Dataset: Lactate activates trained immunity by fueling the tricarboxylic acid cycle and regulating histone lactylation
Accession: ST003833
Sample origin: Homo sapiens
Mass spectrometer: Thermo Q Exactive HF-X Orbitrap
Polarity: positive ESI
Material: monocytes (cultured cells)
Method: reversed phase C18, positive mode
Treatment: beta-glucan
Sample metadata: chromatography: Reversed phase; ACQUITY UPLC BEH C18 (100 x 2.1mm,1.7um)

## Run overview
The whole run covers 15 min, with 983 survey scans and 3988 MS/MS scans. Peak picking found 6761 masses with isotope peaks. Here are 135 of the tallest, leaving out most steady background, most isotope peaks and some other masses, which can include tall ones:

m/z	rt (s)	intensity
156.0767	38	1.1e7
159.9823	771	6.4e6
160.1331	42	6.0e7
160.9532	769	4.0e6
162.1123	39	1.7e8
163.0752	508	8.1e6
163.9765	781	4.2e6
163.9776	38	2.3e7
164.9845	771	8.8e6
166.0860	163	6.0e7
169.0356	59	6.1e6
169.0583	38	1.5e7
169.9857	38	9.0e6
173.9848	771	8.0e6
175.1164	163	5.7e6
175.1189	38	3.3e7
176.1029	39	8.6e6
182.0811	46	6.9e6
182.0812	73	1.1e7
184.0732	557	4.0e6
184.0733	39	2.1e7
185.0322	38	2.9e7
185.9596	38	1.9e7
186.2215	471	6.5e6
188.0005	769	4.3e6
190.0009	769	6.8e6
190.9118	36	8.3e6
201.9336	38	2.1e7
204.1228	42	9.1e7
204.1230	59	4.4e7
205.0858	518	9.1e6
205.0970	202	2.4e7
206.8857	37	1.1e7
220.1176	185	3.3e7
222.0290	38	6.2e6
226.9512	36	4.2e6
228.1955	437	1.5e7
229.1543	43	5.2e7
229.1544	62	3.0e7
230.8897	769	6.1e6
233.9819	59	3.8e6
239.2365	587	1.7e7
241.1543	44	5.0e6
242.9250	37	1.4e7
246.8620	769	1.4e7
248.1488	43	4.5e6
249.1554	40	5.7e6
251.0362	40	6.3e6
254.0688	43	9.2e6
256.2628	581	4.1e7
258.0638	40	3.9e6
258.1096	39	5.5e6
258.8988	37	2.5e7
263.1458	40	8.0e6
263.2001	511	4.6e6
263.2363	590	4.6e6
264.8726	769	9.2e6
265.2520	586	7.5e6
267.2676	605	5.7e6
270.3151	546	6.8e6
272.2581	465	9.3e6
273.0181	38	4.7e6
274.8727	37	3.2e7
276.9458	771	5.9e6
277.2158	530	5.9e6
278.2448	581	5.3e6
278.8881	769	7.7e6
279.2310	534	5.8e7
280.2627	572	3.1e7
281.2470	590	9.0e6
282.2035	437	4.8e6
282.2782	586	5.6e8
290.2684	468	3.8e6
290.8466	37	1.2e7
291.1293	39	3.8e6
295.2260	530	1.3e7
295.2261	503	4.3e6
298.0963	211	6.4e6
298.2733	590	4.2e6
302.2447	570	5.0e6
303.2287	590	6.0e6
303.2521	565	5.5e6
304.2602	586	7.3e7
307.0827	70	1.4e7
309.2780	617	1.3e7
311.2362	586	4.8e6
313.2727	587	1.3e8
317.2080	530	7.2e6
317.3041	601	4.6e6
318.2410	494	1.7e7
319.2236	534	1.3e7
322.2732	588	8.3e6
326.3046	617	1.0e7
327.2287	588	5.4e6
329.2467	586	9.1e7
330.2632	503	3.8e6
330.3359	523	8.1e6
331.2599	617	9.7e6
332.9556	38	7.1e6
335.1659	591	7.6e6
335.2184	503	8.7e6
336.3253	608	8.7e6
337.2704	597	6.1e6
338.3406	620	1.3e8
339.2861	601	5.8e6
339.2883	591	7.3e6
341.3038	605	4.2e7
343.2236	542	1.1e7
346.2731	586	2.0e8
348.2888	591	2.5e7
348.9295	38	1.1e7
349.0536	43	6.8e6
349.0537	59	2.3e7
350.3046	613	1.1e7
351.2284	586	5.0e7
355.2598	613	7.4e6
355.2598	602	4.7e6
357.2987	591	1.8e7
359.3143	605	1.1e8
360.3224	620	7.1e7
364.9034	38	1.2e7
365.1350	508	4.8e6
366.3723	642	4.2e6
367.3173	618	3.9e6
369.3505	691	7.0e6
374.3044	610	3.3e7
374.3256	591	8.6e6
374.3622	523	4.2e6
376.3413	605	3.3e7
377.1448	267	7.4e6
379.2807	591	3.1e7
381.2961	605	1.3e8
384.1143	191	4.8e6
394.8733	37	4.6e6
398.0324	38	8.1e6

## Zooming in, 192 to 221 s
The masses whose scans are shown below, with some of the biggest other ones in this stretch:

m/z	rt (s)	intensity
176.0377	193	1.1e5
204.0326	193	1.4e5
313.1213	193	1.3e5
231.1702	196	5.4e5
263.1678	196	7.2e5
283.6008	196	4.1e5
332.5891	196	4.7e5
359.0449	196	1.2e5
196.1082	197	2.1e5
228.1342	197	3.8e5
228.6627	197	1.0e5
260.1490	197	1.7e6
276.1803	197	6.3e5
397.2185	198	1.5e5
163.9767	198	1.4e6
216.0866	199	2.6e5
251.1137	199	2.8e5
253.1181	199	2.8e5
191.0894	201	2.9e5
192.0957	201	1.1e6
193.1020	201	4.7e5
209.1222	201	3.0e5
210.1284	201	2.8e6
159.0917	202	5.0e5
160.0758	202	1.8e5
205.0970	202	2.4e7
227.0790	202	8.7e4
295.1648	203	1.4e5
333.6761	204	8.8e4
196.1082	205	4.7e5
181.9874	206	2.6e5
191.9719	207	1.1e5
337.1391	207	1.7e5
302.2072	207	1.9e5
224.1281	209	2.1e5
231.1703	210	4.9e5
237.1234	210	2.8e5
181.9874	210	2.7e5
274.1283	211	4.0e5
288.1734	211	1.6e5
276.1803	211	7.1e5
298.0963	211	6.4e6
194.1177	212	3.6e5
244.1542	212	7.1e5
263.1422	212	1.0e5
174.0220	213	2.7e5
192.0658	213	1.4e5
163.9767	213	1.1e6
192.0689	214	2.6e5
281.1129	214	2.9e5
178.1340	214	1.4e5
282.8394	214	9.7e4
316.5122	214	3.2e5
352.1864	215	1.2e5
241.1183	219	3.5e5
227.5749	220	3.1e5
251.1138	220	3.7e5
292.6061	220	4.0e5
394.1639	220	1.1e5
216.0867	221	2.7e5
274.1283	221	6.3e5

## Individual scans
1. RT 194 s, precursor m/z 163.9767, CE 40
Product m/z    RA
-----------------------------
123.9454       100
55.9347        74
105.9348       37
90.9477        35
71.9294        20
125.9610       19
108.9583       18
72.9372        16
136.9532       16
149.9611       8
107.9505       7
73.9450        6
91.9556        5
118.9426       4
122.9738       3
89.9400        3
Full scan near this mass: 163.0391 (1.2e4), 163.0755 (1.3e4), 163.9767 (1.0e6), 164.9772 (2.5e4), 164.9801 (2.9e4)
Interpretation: Likely inorganic or metal-containing ion.

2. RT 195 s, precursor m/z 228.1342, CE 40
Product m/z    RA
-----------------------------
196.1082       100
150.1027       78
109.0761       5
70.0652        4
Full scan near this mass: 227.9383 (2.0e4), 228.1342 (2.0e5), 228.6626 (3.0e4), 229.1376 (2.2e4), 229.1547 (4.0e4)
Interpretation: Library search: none. Ranked ion formulas (unconfirmed): C10H18N3O3+ 0.75. Top candidate: [M+H]+ of C10H17N3O3. If C10H18N3O3+: assigned product ions: 196.1082 C9H14N3O2+, 150.1027 C8H12N3+, 109.0761 C6H9N2+. Precursor loses CH4O to 196.1082.

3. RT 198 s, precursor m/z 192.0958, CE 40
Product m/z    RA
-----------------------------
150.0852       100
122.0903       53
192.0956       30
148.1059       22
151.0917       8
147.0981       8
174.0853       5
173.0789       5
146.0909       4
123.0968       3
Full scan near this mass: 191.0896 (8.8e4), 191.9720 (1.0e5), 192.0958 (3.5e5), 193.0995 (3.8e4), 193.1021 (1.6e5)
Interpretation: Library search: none. No confident formula. Precursor loses C2H2O to 150.0852, CO2 to 148.1059.

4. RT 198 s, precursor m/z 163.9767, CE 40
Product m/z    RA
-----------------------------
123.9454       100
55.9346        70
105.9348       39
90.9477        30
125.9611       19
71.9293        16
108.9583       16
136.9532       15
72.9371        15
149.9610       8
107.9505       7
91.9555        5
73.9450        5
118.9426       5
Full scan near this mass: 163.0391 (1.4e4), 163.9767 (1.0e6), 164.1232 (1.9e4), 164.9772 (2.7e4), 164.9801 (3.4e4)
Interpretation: Likely inorganic or metal-containing ion.

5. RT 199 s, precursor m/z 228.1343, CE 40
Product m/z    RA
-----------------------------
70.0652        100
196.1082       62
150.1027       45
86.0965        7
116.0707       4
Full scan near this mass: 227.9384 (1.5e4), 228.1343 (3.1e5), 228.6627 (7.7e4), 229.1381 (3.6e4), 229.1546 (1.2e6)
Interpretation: Ion formula probably C10H18N3O3+. This spectrum alone may not be enough to confirm it.
Assigned peaks:
m/z 70.0652 C4H8N+
m/z 86.0965 C5H12N+
m/z 150.1027 C8H12N3+
m/z 196.1082 C9H14N3O2+
Ranked candidates for C10H17N3O3 [M+H]+:
CCC(C)C(NC(=O)C=CC(=N)N)C(=O)O (in silico) 0.10
not listed 0.90

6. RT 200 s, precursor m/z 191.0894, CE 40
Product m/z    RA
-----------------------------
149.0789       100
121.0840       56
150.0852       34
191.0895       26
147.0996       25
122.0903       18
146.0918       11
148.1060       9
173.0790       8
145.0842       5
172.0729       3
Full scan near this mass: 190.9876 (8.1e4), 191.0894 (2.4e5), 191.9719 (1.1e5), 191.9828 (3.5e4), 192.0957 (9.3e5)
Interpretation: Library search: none. No confident formula. Precursor loses C2H2O to 149.0789, CO2 to 147.0996. Low-mass fragments fit 146.0918 C5H12N3O2+.

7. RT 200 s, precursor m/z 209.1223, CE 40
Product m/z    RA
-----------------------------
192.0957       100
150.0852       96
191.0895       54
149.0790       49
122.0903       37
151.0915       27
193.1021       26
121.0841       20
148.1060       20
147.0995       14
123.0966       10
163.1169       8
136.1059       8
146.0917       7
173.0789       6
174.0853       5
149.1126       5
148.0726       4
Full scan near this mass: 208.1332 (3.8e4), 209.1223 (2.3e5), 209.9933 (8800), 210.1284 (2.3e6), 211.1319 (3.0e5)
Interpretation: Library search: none. No confident formula. Precursor loses NH3 to 192.0957. Low-mass fragments fit 146.0917 C5H12N3O2+.

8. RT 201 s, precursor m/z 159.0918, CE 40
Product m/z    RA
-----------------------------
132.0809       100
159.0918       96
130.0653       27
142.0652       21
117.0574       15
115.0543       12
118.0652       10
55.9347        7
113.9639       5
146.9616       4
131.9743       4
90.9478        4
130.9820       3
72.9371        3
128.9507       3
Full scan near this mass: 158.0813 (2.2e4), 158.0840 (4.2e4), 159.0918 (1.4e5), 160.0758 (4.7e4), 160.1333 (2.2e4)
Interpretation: Likely formula C10H10N2 ([M+H]+, ion C10H11N2+).
Assigned peaks:
m/z 115.0543 C9H7+
m/z 117.0574 C8H7N+•
m/z 118.0652 C8H8N+
m/z 130.0653 C9H8N+
m/z 132.0809 C9H10N+
m/z 142.0652 C10H8N+
m/z 159.0918 C10H11N2+ precursor
Ranked candidates for C10H10N2 [M+H]+:
1,2,3,4-tetrahydropyrrolo[2,3-b]indole, c1ccc2c3c([nH]c2c1)NCC3 0.15
not listed 0.85

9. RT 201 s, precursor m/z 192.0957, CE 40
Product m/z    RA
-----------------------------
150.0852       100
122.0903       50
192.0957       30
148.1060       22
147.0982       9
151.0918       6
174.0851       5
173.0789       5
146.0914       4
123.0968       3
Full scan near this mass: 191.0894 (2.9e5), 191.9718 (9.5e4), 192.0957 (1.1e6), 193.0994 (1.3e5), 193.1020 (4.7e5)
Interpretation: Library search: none. No confident formula. Precursor loses C2H2O to 150.0852, CO2 to 148.1060.

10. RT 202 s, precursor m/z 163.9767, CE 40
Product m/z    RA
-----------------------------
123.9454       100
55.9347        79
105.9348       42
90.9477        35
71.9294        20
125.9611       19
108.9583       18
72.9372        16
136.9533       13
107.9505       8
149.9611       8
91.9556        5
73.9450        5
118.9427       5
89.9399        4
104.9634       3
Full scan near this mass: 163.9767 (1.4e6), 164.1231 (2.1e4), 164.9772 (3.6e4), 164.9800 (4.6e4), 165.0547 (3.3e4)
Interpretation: Likely inorganic or metal-containing ion.

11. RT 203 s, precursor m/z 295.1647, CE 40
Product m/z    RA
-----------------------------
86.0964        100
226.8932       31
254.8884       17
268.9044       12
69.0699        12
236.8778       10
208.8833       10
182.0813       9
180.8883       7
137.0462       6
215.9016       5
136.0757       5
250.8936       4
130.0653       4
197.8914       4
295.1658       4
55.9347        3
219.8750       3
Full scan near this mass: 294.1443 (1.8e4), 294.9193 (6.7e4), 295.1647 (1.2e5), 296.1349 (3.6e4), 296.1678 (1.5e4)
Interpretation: [M+H]+ of C15H22N2O4; probably Ile-Tyr, CCC(C)C(N)C(=O)NC(Cc1ccc(O)cc1)C(=O)O or a near isomer. Likely class: Carboxylic acids and derivatives.
Assigned peaks:
m/z 69.0699 C5H9+
m/z 86.0964 C5H12N+
m/z 136.0757 C8H10NO+
m/z 182.0813 C9H12NO3+
m/z 295.1658 C15H23N2O4+ precursor
Ranked candidates for C15H22N2O4 [M+H]+:
Ile-Tyr, CCC(C)C(N)C(=O)NC(Cc1ccc(O)cc1)C(=O)O 0.24
H-Leu-Tyr-OH, CC(C)CC(N)C(=O)NC(Cc1ccc(O)cc1)C(=O)O 0.04
not listed 0.72

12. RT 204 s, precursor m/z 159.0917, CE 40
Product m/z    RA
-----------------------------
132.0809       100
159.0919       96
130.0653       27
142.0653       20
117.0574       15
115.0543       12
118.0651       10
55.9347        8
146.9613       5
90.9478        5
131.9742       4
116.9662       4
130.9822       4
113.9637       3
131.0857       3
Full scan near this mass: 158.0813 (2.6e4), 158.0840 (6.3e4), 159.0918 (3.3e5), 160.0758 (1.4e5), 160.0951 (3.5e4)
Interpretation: Likely formula C10H10N2 ([M+H]+, ion C10H11N2+).
Assigned peaks:
m/z 115.0543 C9H7+
m/z 117.0574 C8H7N+•
m/z 118.0651 C8H8N+
m/z 130.0653 C9H8N+
m/z 132.0809 C9H10N+
m/z 142.0653 C10H8N+
m/z 159.0919 C10H11N2+ precursor
Ranked candidates for C10H10N2 [M+H]+:
1,2,3,4-tetrahydropyrrolo[2,3-b]indole, c1ccc2c3c([nH]c2c1)NCC3 0.15
not listed 0.85

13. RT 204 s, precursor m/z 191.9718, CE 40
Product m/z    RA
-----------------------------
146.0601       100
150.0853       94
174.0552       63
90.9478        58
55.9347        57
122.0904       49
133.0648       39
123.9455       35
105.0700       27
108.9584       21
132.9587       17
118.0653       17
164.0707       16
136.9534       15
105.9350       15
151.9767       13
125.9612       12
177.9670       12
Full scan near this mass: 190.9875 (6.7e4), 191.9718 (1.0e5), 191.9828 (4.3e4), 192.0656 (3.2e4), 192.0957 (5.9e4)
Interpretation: Likely inorganic or metal-containing ion. This scan alone may not settle the call. The spectrum may be mixed.

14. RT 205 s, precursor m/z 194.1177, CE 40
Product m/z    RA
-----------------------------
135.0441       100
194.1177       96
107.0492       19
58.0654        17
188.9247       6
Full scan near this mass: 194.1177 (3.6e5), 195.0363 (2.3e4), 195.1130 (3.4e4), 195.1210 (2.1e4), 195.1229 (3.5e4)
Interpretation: [M]+ of C11H16NO2; best candidate, uncertain: (4-carboxyphenyl)methyl-trimethylazanium, C[N+](C)(C)Cc1ccc(C(=O)O)cc1.
Assigned peaks:
m/z 58.0654 C3H8N+
m/z 107.0492 C7H7O+
m/z 135.0441 C8H7O2+
m/z 194.1177 C11H16NO2+ precursor
Ranked candidates for C11H16NO2 [M]+:
(4-carboxyphenyl)methyl-trimethylazanium, C[N+](C)(C)Cc1ccc(C(=O)O)cc1 0.57
(3-carboxyphenyl)methyl-trimethylazanium, C[N+](C)(C)Cc1cccc(C(=O)O)c1 0.06
not listed 0.37

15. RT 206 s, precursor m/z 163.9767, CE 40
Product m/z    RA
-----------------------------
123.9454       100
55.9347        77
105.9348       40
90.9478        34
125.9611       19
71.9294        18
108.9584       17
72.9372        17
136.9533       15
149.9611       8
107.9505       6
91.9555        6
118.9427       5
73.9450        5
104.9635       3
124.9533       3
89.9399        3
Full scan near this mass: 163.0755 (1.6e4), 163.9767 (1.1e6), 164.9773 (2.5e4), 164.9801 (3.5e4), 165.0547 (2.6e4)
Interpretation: Likely inorganic or metal-containing ion.

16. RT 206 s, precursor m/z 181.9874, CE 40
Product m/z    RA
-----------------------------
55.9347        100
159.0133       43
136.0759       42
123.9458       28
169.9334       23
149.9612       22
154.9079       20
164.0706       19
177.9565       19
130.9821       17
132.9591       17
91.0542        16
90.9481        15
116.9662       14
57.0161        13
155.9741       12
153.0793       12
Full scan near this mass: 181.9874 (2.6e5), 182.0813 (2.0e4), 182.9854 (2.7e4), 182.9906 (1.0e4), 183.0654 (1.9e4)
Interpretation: Likely inorganic or metal-containing ion.

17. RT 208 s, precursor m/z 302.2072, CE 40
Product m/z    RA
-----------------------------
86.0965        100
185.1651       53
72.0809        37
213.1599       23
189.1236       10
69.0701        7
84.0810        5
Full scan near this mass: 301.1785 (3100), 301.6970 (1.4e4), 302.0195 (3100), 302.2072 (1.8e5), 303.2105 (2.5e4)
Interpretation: Tentatively Ile-Val-Ala, CCC(C)C(N)C(=O)NC(C(=O)NC(C)C(=O)O)C(C)C or a related isomer (C14H27N3O4, [M+H]+). Likely class: Polypeptides.
Assigned peaks:
m/z 69.0701 C5H9+
m/z 72.0809 C4H10N+
m/z 84.0810 C5H10N+
m/z 86.0965 C5H12N+
m/z 185.1651 C10H21N2O+
m/z 189.1236 C8H17N2O3+
m/z 213.1599 C11H21N2O2+
Ranked candidates for C14H27N3O4 [M+H]+:
Ile-Val-Ala, CCC(C)C(N)C(=O)NC(C(=O)NC(C)C(=O)O)C(C)C 0.24
Val-Ile-Ala, CCC(C)C(NC(=O)C(N)C(C)C)C(=O)NC(C)C(=O)O 0.04
Leu-Val-Ala, CC(C)CC(N)C(=O)NC(C(=O)NC(C)C(=O)O)C(C)C 0.03
not listed 0.69

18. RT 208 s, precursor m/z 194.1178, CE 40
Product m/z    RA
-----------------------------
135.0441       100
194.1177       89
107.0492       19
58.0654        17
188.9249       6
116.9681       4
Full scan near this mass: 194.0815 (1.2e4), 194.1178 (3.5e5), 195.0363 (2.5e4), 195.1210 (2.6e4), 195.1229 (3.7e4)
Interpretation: [M]+ of C11H16NO2; best candidate, uncertain: (4-carboxyphenyl)methyl-trimethylazanium, C[N+](C)(C)Cc1ccc(C(=O)O)cc1.
Assigned peaks:
m/z 58.0654 C3H8N+
m/z 107.0492 C7H7O+
m/z 135.0441 C8H7O2+
m/z 194.1177 C11H16NO2+ precursor
Ranked candidates for C11H16NO2 [M]+:
(4-carboxyphenyl)methyl-trimethylazanium, C[N+](C)(C)Cc1ccc(C(=O)O)cc1 0.57
(3-carboxyphenyl)methyl-trimethylazanium, C[N+](C)(C)Cc1cccc(C(=O)O)c1 0.06
not listed 0.37

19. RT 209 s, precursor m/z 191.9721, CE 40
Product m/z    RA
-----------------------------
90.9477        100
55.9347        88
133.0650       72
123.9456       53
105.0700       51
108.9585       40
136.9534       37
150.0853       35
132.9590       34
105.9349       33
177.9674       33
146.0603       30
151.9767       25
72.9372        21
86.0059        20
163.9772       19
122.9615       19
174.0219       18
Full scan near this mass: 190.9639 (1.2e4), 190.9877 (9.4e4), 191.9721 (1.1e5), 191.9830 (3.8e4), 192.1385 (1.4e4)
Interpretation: Likely inorganic or metal-containing ion.

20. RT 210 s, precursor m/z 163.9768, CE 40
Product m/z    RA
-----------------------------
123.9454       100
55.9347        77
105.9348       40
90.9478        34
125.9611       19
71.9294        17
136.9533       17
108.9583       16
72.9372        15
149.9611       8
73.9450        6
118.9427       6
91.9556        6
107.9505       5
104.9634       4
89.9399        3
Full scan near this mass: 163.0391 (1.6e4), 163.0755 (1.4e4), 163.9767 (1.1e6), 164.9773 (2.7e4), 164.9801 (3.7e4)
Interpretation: Likely inorganic or metal-containing ion.

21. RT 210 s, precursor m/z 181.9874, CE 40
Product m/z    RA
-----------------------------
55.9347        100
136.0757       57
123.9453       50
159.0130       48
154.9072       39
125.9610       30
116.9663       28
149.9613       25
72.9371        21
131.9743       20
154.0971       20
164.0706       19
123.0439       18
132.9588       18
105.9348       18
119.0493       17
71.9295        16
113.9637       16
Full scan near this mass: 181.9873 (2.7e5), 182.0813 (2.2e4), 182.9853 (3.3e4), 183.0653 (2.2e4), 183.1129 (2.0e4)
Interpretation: Likely inorganic or metal-containing ion.

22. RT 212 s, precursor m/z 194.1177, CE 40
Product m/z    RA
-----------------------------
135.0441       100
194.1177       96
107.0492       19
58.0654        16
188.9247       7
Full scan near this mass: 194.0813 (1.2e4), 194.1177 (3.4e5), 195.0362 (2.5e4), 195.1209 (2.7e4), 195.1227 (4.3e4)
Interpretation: [M]+ of C11H16NO2; best candidate, uncertain: (4-carboxyphenyl)methyl-trimethylazanium, C[N+](C)(C)Cc1ccc(C(=O)O)cc1.
Assigned peaks:
m/z 58.0654 C3H8N+
m/z 107.0492 C7H7O+
m/z 135.0441 C8H7O2+
m/z 194.1177 C11H16NO2+ precursor
Ranked candidates for C11H16NO2 [M]+:
(4-carboxyphenyl)methyl-trimethylazanium, C[N+](C)(C)Cc1ccc(C(=O)O)cc1 0.57
(3-carboxyphenyl)methyl-trimethylazanium, C[N+](C)(C)Cc1cccc(C(=O)O)c1 0.06
not listed 0.37

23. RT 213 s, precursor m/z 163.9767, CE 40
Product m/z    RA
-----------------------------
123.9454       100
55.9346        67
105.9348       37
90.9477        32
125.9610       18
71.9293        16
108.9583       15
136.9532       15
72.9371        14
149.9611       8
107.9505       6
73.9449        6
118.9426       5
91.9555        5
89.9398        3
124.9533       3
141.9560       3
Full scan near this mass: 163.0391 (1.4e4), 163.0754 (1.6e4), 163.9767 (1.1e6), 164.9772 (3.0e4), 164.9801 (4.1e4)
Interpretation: Likely inorganic or metal-containing ion.

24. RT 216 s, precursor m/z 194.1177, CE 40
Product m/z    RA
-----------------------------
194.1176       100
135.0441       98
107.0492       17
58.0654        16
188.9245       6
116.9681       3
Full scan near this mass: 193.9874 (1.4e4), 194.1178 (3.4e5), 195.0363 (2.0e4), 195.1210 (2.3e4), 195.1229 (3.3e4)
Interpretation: [M]+ of C11H16NO2; best candidate, uncertain: (4-carboxyphenyl)methyl-trimethylazanium, C[N+](C)(C)Cc1ccc(C(=O)O)cc1.
Assigned peaks:
m/z 58.0654 C3H8N+
m/z 107.0492 C7H7O+
m/z 135.0441 C8H7O2+
m/z 194.1176 C11H16NO2+ precursor
Ranked candidates for C11H16NO2 [M]+:
(4-carboxyphenyl)methyl-trimethylazanium, C[N+](C)(C)Cc1ccc(C(=O)O)cc1 0.57
(3-carboxyphenyl)methyl-trimethylazanium, C[N+](C)(C)Cc1cccc(C(=O)O)c1 0.06
not listed 0.37

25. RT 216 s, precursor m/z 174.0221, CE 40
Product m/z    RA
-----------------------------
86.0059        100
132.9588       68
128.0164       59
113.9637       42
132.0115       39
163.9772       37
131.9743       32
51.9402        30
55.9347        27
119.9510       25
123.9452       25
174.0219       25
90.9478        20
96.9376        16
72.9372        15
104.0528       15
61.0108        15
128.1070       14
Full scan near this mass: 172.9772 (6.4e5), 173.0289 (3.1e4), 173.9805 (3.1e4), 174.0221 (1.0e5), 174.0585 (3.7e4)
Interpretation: The ion is C6H8NO3S+. The spectrum may be mixed.

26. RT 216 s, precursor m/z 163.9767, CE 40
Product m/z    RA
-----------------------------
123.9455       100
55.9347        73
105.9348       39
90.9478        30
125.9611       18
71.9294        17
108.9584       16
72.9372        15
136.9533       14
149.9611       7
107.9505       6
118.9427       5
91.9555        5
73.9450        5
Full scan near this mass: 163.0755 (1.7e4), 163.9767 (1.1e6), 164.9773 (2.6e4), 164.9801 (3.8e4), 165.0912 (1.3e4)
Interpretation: Likely inorganic or metal-containing ion.

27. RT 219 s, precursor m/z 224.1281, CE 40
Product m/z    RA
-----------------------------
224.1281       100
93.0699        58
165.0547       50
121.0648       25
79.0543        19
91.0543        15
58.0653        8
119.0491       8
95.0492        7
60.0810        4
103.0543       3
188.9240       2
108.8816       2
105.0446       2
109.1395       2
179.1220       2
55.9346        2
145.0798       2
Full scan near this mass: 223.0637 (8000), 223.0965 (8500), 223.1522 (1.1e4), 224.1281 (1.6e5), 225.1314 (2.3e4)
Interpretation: The ion is C12H18NO3+.
Assigned peaks:
m/z 58.0653 C3H8N+
m/z 60.0810 C3H10N+
m/z 79.0543 C6H7+
m/z 91.0543 C7H7+
m/z 93.0699 C7H9+
m/z 95.0492 C6H7O+
m/z 103.0543 C8H7+
m/z 119.0491 C8H7O+
m/z 121.0648 C8H9O+
m/z 165.0547 C9H9O3+
m/z 224.1281 C12H18NO3+ precursor
Ranked candidates for C12H18NO3 [M]+:
tyrosine betaine, C[N+](C)(C)C(Cc1ccc(O)cc1)C(=O)O 0.10
C[N+](C)(C)CC(OC(=O)O)c1ccccc1 (in silico) 0.05
not listed 0.85

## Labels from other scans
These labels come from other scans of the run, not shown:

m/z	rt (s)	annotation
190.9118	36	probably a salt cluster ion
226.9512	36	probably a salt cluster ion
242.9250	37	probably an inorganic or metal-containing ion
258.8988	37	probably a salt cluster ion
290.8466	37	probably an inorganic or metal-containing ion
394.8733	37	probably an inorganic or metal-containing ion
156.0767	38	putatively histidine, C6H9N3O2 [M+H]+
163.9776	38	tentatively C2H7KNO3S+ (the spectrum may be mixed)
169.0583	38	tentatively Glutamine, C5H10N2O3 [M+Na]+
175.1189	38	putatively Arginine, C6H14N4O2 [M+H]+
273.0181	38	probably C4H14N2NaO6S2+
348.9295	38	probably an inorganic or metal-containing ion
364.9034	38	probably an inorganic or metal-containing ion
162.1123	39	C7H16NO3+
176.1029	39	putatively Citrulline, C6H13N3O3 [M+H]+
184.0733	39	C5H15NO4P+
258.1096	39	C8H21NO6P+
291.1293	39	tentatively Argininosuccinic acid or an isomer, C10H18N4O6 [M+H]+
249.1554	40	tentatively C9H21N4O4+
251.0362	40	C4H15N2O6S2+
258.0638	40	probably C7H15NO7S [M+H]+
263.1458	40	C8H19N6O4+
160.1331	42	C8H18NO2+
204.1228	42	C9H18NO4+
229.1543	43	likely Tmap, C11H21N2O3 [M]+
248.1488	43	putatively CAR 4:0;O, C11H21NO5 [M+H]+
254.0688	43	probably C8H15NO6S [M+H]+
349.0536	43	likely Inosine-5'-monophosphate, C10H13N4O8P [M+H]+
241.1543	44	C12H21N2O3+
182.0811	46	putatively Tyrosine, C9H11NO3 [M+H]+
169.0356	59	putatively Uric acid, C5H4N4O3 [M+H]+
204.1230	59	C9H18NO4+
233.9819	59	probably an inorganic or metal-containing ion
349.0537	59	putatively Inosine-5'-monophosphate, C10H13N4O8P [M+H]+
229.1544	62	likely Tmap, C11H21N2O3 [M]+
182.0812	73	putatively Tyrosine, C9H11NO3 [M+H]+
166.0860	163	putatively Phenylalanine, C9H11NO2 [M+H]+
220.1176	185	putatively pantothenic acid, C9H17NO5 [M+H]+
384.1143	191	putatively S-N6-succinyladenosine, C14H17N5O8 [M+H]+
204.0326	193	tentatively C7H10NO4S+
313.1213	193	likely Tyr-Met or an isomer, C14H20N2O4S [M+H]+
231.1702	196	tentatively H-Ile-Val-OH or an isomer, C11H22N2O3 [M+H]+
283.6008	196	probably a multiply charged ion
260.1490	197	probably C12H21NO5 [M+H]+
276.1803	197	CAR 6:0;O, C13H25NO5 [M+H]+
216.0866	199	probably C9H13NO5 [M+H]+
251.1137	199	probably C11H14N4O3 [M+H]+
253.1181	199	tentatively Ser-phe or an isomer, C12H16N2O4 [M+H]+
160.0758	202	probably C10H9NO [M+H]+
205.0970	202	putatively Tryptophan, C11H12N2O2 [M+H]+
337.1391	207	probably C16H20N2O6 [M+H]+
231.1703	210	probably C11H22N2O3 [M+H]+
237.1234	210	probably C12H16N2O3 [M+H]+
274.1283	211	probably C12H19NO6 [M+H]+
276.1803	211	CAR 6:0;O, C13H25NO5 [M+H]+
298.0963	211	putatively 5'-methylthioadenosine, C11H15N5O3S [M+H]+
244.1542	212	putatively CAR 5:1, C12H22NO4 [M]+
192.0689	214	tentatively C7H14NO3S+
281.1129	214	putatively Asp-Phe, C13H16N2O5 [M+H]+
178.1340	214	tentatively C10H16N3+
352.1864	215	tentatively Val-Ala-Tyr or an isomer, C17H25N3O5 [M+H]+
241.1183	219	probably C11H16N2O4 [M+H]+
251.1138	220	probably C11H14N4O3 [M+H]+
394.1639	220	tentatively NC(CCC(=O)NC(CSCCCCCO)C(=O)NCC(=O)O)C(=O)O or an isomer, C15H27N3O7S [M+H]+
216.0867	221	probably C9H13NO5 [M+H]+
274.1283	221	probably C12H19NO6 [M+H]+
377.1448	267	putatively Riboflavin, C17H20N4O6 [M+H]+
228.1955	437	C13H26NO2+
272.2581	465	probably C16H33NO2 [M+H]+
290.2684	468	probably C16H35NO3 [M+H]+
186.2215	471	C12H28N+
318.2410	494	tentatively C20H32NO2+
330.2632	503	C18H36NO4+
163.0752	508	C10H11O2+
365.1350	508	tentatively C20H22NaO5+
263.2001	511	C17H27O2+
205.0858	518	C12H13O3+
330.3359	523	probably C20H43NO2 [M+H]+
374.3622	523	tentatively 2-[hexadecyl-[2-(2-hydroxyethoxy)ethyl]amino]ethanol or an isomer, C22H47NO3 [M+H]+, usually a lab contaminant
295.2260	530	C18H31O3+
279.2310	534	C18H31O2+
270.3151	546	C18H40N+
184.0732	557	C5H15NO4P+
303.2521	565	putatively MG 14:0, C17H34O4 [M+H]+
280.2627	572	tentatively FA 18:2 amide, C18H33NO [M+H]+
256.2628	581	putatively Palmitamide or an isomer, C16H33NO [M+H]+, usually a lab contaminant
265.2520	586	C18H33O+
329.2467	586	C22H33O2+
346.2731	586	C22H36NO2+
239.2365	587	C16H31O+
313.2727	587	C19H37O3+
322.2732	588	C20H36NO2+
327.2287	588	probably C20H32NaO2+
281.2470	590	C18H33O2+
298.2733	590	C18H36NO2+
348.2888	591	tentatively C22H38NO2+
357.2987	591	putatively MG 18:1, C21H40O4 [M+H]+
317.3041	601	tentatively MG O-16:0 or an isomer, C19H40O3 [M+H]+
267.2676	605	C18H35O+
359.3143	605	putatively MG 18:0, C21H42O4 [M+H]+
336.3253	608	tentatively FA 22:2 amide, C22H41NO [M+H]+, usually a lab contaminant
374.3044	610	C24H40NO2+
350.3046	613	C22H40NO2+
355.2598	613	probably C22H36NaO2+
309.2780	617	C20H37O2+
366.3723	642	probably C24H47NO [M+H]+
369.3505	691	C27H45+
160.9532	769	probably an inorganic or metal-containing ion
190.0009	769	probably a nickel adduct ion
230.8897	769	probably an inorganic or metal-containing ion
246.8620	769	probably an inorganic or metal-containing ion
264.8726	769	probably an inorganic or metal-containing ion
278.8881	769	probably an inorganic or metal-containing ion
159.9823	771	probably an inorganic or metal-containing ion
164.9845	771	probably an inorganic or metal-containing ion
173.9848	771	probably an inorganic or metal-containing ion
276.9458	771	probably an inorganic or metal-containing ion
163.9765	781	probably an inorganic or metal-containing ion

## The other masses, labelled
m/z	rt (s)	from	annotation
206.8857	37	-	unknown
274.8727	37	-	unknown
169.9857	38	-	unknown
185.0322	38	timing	probably [M+K]+ of the molecule that gives 169.0583 (tentatively Glutamine)
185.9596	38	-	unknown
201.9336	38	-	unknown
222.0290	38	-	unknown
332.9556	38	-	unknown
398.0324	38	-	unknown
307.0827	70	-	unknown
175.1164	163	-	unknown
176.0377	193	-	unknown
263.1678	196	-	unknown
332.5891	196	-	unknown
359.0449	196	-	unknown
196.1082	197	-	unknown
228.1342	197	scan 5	tentatively C10H18N3O3+
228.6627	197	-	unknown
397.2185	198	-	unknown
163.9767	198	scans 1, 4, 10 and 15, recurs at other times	probably an inorganic or metal-containing ion (perhaps background, or a peak's tail)
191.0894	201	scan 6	unknown
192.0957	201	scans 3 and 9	unknown
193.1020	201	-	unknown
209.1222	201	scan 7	unknown
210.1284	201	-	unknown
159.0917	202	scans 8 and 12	probably C10H10N2 [M+H]+
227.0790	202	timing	probably [M+Na]+ of the molecule that gives 205.0970 (putatively Tryptophan)
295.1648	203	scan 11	likely Ile-Tyr or an isomer, C15H22N2O4 [M+H]+
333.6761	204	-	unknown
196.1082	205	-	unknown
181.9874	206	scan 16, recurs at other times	probably an inorganic or metal-containing ion (perhaps background, or a peak's tail)
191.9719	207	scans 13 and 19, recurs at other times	probably an inorganic or metal-containing ion (perhaps background, or a peak's tail)
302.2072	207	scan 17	tentatively Ile-Val-Ala or an isomer, C14H27N3O4 [M+H]+
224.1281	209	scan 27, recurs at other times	C12H18NO3+ (perhaps background, or a peak's tail)
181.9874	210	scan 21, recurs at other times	probably an inorganic or metal-containing ion (perhaps background, or a peak's tail)
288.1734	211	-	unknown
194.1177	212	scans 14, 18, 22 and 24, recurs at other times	tentatively (4-carboxyphenyl)methyl-trimethylazanium, C11H16NO2 [M]+, usually a lab contaminant (perhaps background, or a peak's tail)
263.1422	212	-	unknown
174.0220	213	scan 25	probably C6H8NO3S+ (the spectrum may be mixed)
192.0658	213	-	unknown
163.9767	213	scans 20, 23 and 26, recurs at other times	probably an inorganic or metal-containing ion (perhaps background, or a peak's tail)
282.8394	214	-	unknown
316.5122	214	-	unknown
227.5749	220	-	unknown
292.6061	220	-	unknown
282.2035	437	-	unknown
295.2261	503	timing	probably [M+H-H2O]+ of the molecule that gives 330.2632 (C18H32O4)
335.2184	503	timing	probably [M+Na]+ of the molecule that gives 330.2632 (C18H32O4)
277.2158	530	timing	probably [M+H-H2O]+ of the molecule that gives 295.2260 (C18H30O3)
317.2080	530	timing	probably [M+Na]+ of the molecule that gives 295.2260 (C18H30O3)
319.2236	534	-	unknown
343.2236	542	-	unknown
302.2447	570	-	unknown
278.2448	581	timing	probably [M+Na]+ of the molecule that gives 256.2628 (putatively Palmitamide or an isomer), usually a lab contaminant
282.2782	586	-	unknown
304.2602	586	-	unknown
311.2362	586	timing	probably [M+H-H2O]+ of the molecule that gives 329.2467 (C22H32O2)
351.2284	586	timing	probably [M+Na]+ of the molecule that gives 329.2467 (C22H32O2)
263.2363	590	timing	probably [M+H-H2O]+ of the molecule that gives 281.2470 (C18H32O2)
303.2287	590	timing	probably [M+Na]+ of the molecule that gives 281.2470 (C18H32O2)
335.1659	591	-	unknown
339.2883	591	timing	probably [M+H-H2O]+ of the molecule that gives 357.2987 (putatively MG 18:1)
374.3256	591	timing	probably [M+NH4]+ of the molecule that gives 357.2987 (putatively MG 18:1)
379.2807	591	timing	probably [M+Na]+ of the molecule that gives 357.2987 (putatively MG 18:1)
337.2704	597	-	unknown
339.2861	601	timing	probably [M+Na]+ of the molecule that gives 317.3041 (tentatively MG O-16:0 or an isomer)
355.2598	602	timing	probably [M+K]+ of the molecule that gives 317.3041 (tentatively MG O-16:0 or an isomer)
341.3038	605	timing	probably [M+H-H2O]+ of the molecule that gives 359.3143 (putatively MG 18:0)
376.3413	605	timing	probably [M+NH4]+ of the molecule that gives 359.3143 (putatively MG 18:0)
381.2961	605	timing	probably [M+Na]+ of the molecule that gives 359.3143 (putatively MG 18:0)
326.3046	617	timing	probably [M+NH4]+ of the molecule that gives 309.2780 (C20H36O2)
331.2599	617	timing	probably [M+Na]+ of the molecule that gives 309.2780 (C20H36O2)
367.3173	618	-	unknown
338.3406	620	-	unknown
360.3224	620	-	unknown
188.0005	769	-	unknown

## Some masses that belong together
- At 38 s, 2 masses probably come from one molecule, tentatively Glutamine (C5H10N2O3): 169.0583 [M+Na]+ and 185.0322 [M+K]+.
- At 202 s, 2 masses probably come from one molecule, putatively Tryptophan (C11H12N2O2): 205.0970 [M+H]+ and 227.0790 [M+Na]+.
- At 503 s, 3 masses probably come from one molecule, C18H32O4: 330.2632 [M+NH4]+, 335.2184 [M+Na]+ and 295.2261 [M+H-H2O]+.
- At 530 s, 3 masses probably come from one molecule, C18H30O3: 295.2260 [M+H]+, 317.2080 [M+Na]+ and 277.2158 [M+H-H2O]+.
- At 581 s, 2 masses probably come from one molecule, putatively Palmitamide or an isomer (C16H33NO), usually a lab contaminant: 256.2628 [M+H]+ and 278.2448 [M+Na]+.
- At 586 s, 3 masses probably come from one molecule, C22H32O2: 329.2467 [M+H]+, 351.2284 [M+Na]+ and 311.2362 [M+H-H2O]+.
- At 590 s, 3 masses probably come from one molecule, C18H32O2: 281.2470 [M+H]+, 303.2287 [M+Na]+ and 263.2363 [M+H-H2O]+.
- At 591 s, 4 masses probably come from one molecule, putatively MG 18:1 (C21H40O4): 357.2987 [M+H]+, 379.2807 [M+Na]+, 374.3256 [M+NH4]+ and 339.2883 [M+H-H2O]+.
- At 601 s, 3 masses probably come from one molecule, tentatively MG O-16:0 or an isomer (C19H40O3): 317.3041 [M+H]+, 339.2861 [M+Na]+ and 355.2598 [M+K]+.
- At 605 s, 4 masses probably come from one molecule, putatively MG 18:0 (C21H42O4): 359.3143 [M+H]+, 381.2961 [M+Na]+, 376.3413 [M+NH4]+ and 341.3038 [M+H-H2O]+.
- At 617 s, 3 masses probably come from one molecule, C20H36O2: 309.2780 [M+H]+, 331.2599 [M+Na]+ and 326.3046 [M+NH4]+.